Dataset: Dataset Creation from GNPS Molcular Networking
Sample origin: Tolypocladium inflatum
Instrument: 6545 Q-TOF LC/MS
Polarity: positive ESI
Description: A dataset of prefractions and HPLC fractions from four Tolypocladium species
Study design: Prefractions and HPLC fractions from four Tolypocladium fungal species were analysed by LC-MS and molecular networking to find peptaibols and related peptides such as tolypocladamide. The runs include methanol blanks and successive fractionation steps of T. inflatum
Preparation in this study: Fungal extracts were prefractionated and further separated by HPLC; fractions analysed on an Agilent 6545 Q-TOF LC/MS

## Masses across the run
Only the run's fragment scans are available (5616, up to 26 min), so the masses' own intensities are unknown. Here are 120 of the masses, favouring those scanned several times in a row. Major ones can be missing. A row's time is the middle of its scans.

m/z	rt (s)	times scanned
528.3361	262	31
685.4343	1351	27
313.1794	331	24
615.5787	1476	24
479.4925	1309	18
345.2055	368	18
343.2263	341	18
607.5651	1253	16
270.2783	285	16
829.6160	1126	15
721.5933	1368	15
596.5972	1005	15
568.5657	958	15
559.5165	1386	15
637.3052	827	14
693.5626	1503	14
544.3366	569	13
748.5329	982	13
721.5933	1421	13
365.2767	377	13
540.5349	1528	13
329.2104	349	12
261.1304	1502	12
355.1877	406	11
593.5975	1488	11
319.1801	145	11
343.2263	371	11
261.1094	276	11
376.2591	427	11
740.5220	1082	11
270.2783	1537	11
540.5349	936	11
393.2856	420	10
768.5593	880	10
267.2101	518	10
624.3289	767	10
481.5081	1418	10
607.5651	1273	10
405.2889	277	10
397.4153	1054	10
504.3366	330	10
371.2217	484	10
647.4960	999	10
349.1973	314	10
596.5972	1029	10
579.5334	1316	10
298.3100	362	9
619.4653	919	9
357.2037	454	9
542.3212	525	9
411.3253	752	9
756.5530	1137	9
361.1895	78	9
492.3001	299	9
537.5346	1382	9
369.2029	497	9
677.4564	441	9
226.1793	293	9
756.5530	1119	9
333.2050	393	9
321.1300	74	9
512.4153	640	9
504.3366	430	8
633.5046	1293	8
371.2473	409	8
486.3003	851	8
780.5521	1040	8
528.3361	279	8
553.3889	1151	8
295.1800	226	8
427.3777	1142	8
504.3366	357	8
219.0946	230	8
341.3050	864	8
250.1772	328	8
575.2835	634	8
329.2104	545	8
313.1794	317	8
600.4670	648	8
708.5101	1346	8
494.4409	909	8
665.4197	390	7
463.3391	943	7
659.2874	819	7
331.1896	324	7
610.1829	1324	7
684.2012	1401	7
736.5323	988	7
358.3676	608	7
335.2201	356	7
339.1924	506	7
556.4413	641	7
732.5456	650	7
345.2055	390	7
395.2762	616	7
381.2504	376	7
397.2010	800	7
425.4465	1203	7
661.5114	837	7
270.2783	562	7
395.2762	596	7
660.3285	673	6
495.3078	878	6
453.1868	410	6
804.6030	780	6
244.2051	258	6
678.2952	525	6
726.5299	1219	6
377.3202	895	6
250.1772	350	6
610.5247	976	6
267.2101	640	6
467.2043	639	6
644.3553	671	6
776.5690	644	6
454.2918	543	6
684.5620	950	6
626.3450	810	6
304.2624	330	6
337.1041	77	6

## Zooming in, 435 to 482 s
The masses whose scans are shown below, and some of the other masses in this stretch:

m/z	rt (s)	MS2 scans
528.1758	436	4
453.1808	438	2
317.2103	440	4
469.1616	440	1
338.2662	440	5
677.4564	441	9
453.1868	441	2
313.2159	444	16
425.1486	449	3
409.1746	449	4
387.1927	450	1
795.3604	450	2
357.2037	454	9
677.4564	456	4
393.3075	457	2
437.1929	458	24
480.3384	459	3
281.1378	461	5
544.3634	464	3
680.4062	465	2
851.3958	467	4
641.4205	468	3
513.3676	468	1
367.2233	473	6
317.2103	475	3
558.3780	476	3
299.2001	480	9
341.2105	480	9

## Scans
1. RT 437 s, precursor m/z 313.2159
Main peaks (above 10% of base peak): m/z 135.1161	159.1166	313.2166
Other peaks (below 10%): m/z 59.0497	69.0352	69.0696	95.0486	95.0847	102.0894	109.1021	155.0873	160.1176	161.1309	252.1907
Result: Composition C21H29O2+; not identified further.
Annotated peaks: 59.0497 = C3H7O+ | 69.0696 = C5H9+ | 95.0486 = C6H7O+ | 95.0847 = C7H11+ | 135.1161 = C10H15+ | 159.1166 = C12H15+ | 313.2166 = C21H29O2+ precursor

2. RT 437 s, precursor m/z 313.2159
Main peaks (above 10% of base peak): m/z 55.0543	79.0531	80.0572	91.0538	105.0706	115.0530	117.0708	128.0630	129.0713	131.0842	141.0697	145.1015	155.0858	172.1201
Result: Composition C21H29O2+; not identified further.
Annotated peaks: 55.0543 = C4H7+ | 91.0538 = C7H7+ | 105.0706 = C8H9+ | 141.0697 = C11H9+ | 145.1015 = C11H13+ | 155.0858 = C12H11+

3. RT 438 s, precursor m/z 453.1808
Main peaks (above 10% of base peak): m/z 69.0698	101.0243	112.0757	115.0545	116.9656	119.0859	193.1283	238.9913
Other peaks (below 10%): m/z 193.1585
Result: Low-mass fragments fit 115.0545 C9H7+, 112.0757 C6H10NO+, 69.0698 C5H9+.

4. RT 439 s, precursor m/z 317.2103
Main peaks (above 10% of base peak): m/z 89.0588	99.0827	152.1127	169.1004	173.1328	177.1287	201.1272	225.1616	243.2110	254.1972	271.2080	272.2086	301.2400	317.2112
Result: Tentative composition C20H29O3+.

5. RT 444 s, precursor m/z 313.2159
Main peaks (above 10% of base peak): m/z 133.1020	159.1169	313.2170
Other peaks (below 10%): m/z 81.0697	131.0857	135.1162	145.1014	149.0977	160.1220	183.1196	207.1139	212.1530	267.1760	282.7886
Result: C21H29O2+; most likely C21H28O2 as [M+H]+. No structure assigned.
Annotated peaks: 81.0697 = C6H9+ | 131.0857 = C10H11+ | 133.1020 = C10H13+ | 135.1162 = C10H15+ | 145.1014 = C11H13+ | 159.1169 = C12H15+ | 313.2170 = C21H29O2+ precursor
Chance of each structure for C21H28O2 [M+H]+: C=C1C=C2CCC3C4CCC(=O)C4(C)CCC3C23COCC1C3, p=0.15 | C=CC1CCC2C3CC4=C5CC(=O)CCC5(CO4)C3CCC12C, p=0.05 | CC=C1CCC2C3CC4=C5CC(=O)CCC5(CO4)C3CC(C)C12, p=0.04 | none of these, p=0.76

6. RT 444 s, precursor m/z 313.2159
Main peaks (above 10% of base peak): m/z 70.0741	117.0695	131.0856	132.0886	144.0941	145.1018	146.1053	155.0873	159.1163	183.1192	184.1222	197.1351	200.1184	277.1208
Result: Composition C21H29O2+; not identified further.
Annotated peaks: 117.0695 = C9H9+ | 131.0856 = C10H11+ | 144.0941 = C11H12+• | 145.1018 = C11H13+ | 159.1163 = C12H15+ | 200.1184 = C14H16O+•
Chance of each structure for C21H28O2 [M+H]+: dydrogesterone, CC(=O)C1CCC2C3C=CC4=CC(=O)CCC4(C)C3CCC12C, p=0.19 | C#CC1(O)CCC2C3C(C)CC4=CC(=O)CCC4C3CCC21C, p=0.13 | C#CC1(O)CCC2C3CC4C5C(=O)CCC(C)(C3CCC21C)C45, p=0.09 | none of these, p=0.59

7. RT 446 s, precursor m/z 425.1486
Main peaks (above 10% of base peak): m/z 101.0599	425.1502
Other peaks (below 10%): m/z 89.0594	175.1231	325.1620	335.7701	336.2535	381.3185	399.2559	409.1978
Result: Low-mass fragments fit 101.0599 C5H9O2+, 89.0594 C4H9O2+. Possible markers: 89.0594 (polyethylene glycol unit).

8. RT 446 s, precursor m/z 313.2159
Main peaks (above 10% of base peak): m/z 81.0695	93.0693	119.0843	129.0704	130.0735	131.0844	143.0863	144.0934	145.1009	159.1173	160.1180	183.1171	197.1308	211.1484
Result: Composition C21H29O2+; not identified further.
Annotated peaks: 81.0695 = C6H9+ | 93.0693 = C7H9+ | 129.0704 = C10H9+ | 131.0844 = C10H11+ | 144.0934 = C11H12+• | 145.1009 = C11H13+ | 159.1173 = C12H15+ | 183.1171 = C14H15+ | 211.1484 = C16H19+

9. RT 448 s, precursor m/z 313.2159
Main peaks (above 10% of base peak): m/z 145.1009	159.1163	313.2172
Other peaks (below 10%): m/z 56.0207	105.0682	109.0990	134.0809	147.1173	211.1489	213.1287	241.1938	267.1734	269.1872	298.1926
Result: Composition C21H29O2+; not identified further.
Annotated peaks: 145.1009 = C11H13+ | 147.1173 = C11H15+ | 159.1163 = C12H15+ | 241.1938 = C18H25+ | 267.1734 = C19H23O+ | 298.1926 = C20H26O2+• | 313.2172 = C21H29O2+ precursor

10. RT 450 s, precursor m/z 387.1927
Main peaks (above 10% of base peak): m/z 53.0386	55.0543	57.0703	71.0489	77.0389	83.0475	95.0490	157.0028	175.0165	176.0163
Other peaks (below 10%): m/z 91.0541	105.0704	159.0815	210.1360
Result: Tentative composition C19H32O6P+.
Annotated peaks: 53.0386 = C4H5+ | 55.0543 = C4H7+ | 57.0703 = C4H9+ | 71.0489 = C4H7O+ | 77.0389 = C6H5+ | 91.0541 = C7H7+ | 95.0490 = C6H7O+ | 105.0704 = C8H9+

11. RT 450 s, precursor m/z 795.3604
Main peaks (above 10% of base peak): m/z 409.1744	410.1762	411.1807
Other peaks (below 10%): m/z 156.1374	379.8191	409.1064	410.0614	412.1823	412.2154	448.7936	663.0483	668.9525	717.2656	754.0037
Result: Tentative composition C38H62NaO12P2+. This ion alone may not settle the call.
Annotated peaks: 409.1064 = C26H17O5+

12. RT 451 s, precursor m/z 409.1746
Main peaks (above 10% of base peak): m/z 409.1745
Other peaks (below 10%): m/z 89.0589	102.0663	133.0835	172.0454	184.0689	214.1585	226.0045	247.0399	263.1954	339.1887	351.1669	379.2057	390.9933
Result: Tentative composition C19H31NaO6P+. This ion alone may not settle the call.

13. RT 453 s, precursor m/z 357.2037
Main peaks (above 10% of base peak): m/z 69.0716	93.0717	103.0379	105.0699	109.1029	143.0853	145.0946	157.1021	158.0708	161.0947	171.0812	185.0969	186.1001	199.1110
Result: Tentative composition C20H30NaO4+. This scan alone may not settle the call.

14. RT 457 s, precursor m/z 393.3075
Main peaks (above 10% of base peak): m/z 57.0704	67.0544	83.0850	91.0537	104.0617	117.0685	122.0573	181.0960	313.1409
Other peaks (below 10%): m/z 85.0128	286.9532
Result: Tentatively Myristamidopropyl betaine, CCCCCCCCCCCCCC(=O)NCCC[N+](C)(C)CC(=O)[O-] or a related isomer (C21H42N2O3, [M+Na]+). Likely class: Carboxylic acids and derivatives. This scan alone may not settle the call.
Annotated peaks: 57.0704 = C4H9+ | 67.0544 = C5H7+ | 83.0850 = C6H11+ | 91.0537 = C7H7+ | 104.0617 = C8H8+• | 122.0573 = C5H9NNaO+

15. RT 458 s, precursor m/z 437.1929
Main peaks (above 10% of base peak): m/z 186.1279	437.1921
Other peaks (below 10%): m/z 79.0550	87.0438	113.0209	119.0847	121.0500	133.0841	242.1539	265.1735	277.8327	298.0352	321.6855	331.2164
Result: Tentative composition C24H30NaO6+. This scan alone may not settle the call.

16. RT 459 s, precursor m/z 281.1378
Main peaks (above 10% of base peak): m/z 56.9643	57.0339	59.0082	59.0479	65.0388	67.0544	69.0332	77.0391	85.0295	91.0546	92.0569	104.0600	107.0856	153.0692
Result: Composition C15H21O5+; not identified further.
Annotated peaks: 57.0339 = C3H5O+ | 65.0388 = C5H5+ | 67.0544 = C5H7+ | 69.0332 = C4H5O+ | 77.0391 = C6H5+ | 91.0546 = C7H7+ | 107.0856 = C8H11+ | 153.0692 = C12H9+
Chance of each structure for C15H20O5 [M+H]+: CC1(C)OC2COC(OCc3ccccc3)C(O)C2O1, p=0.38 | CC1(C)OC2C(CO)OC(OCc3ccccc3)C2O1, p=0.26 | CC1(C)OC2OC(COCc3ccccc3)C(O)C2O1, p=0.04 | CC1(C)OC2OC(CO)C(OCc3ccccc3)C2O1, p=0.03 | none of these, p=0.29

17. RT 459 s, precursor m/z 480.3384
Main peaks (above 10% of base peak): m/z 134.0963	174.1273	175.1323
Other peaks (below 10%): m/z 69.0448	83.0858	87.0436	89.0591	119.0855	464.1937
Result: Low-mass fragments fit 174.1273 C12H16N+, 134.0963 C9H12N+, 119.0855 C9H11+, 69.0448 C3H5N2+.

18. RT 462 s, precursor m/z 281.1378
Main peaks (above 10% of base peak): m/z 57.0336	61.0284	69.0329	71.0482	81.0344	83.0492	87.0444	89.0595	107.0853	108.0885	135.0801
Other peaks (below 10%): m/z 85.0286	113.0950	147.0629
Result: Composition C15H21O5+; not identified further.
Annotated peaks: 57.0336 = C3H5O+ | 61.0284 = C2H5O2+ | 69.0329 = C4H5O+ | 71.0482 = C4H7O+ | 83.0492 = C5H7O+ | 85.0286 = C4H5O2+ | 87.0444 = C4H7O2+ | 89.0595 = C4H9O2+ | 107.0853 = C8H11+ | 113.0950 = C7H13O+ | 135.0801 = C9H11O+
Chance of each structure for C15H22O6 [M+H-H2O]+: Cc1ccc(C2OC(CO)C(O)C(C(O)CO)O2)cc1C, p=0.27 | Cc1ccc(C2OCC(O)C(C(O)C(O)CO)O2)cc1C, p=0.09 | Cc1ccc(C2OCC(O)C(C(O)C(O)CO)O2)c(C)c1, p=0.07 | none of these, p=0.57

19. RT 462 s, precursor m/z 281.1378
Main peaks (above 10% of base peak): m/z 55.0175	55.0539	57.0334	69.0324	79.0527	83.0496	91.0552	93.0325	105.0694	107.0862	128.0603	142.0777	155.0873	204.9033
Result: Composition C15H21O5+; not identified further.
Annotated peaks: 55.0175 = C3H3O+ | 55.0539 = C4H7+ | 57.0334 = C3H5O+ | 83.0496 = C5H7O+ | 93.0325 = C6H5O+ | 105.0694 = C8H9+ | 107.0862 = C8H11+ | 142.0777 = C11H10+•

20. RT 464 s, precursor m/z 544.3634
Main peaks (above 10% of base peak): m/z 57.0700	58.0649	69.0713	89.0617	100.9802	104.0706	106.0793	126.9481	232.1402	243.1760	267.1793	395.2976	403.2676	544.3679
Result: Tentative composition C32H50NO6+. This scan alone may not settle the call.

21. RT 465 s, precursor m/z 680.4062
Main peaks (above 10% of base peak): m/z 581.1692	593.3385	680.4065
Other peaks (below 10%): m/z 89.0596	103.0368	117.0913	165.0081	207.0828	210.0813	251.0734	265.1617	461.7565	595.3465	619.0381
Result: Low-mass fragments fit 117.0913 C6H13O2+, 89.0596 C4H9O2+. Possible markers: 89.0596 (polyethylene glycol unit).

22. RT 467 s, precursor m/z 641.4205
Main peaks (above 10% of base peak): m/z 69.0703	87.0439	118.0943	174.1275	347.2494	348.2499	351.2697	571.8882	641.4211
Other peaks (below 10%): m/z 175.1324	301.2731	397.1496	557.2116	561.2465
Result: Low-mass fragments fit 174.1275 C12H16N+, 87.0439 C4H7O2+, 69.0703 C5H9+.

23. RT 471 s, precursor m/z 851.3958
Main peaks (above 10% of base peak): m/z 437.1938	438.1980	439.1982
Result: Tentative composition C48H60NaO12+.
Annotated peaks: 437.1938 = C24H30NaO6+

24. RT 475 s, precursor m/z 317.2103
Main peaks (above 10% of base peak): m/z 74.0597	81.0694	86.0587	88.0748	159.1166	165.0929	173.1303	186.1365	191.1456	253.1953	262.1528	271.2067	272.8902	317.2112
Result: Tentative composition C20H29O3+. Much of the strong signal is not assigned to this ion.

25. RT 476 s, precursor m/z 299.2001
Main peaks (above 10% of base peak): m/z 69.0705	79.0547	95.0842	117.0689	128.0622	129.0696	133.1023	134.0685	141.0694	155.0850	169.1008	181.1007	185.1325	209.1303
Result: Composition C20H27O2+; not identified further.
Annotated peaks: 69.0705 = C5H9+ | 79.0547 = C6H7+ | 117.0689 = C9H9+ | 128.0622 = C10H8+• | 129.0696 = C10H9+ | 141.0694 = C11H9+ | 155.0850 = C12H11+ | 169.1008 = C13H13+ | 181.1007 = C14H13+ | 185.1325 = C14H17+
Chance of each structure: CC(C)c1ccc2c(c1)C(O)CC1C(C)(C(=O)O)CCCC21C as [M+H-H2O]+, p=0.07 | CC(C)c1ccc2c(c1)CC=C1C(C)(C(=O)O)CCCC12C as [M+H]+, p=0.03 | none of these, p=0.90

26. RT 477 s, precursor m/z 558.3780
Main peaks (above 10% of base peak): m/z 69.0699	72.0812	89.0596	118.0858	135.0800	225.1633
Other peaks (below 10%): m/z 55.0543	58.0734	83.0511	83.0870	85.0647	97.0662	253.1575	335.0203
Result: Tentative composition C33H52NO6+.
Annotated peaks: 55.0543 = C4H7+ | 69.0699 = C5H9+ | 72.0812 = C4H10N+ | 85.0647 = C5H9O+ | 118.0858 = C5H12NO2+ | 135.0800 = C9H11O+ | 225.1633 = C17H21+ | 253.1575 = C18H21O+

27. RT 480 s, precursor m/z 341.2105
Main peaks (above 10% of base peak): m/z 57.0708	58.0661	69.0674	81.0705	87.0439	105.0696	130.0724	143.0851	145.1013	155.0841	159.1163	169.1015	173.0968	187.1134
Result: Composition C22H29O3+; not identified further. Likely class: Prenol lipids.
Annotated peaks: 57.0708 = C4H9+ | 81.0705 = C6H9+ | 87.0439 = C4H7O2+ | 105.0696 = C8H9+ | 143.0851 = C11H11+ | 145.1013 = C11H13+ | 159.1163 = C12H15+ | 169.1015 = C13H13+ | 173.0968 = C12H13O+

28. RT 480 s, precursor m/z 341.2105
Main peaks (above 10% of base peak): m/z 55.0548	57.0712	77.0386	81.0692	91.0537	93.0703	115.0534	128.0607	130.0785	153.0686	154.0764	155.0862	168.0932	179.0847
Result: Composition C22H29O3+; not identified further.
Annotated peaks: 55.0548 = C4H7+ | 77.0386 = C6H5+ | 81.0692 = C6H9+ | 91.0537 = C7H7+ | 93.0703 = C7H9+ | 115.0534 = C9H7+ | 130.0785 = C10H10+• | 155.0862 = C12H11+ | 168.0932 = C13H12+• | 179.0847 = C14H11+

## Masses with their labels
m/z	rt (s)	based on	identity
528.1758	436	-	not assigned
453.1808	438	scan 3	not assigned
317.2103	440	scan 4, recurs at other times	tentatively C20H29O3+ (perhaps background, or a peak's tail)
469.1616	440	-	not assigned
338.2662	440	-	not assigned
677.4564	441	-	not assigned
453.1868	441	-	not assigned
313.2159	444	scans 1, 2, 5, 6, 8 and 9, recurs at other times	probably C21H28O2 [M+H]+ (perhaps background, or a peak's tail)
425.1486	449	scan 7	not assigned
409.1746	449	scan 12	tentatively C19H31NaO6P+
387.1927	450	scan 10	tentatively C19H32O6P+
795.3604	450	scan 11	tentatively C38H62NaO12P2+
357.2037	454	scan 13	tentatively C20H30NaO4+
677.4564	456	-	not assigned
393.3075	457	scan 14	tentatively Myristamidopropyl betaine or an isomer, C21H42N2O3 [M+Na]+, usually a lab contaminant
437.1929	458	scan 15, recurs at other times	tentatively C24H30NaO6+ (perhaps background, or a peak's tail)
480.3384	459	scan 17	not assigned
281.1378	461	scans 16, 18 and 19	C15H21O5+
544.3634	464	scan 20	tentatively C32H50NO6+
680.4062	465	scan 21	not assigned
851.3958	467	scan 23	tentatively C48H60NaO12+
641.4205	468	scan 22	not assigned
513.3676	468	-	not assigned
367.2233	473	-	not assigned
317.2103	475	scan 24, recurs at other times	tentatively C20H29O3+ (the spectrum may be mixed) (perhaps background, or a peak's tail)
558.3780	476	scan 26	tentatively C33H52NO6+
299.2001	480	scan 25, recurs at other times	C20H27O2+ (perhaps background, or a peak's tail)
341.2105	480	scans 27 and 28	C22H29O3+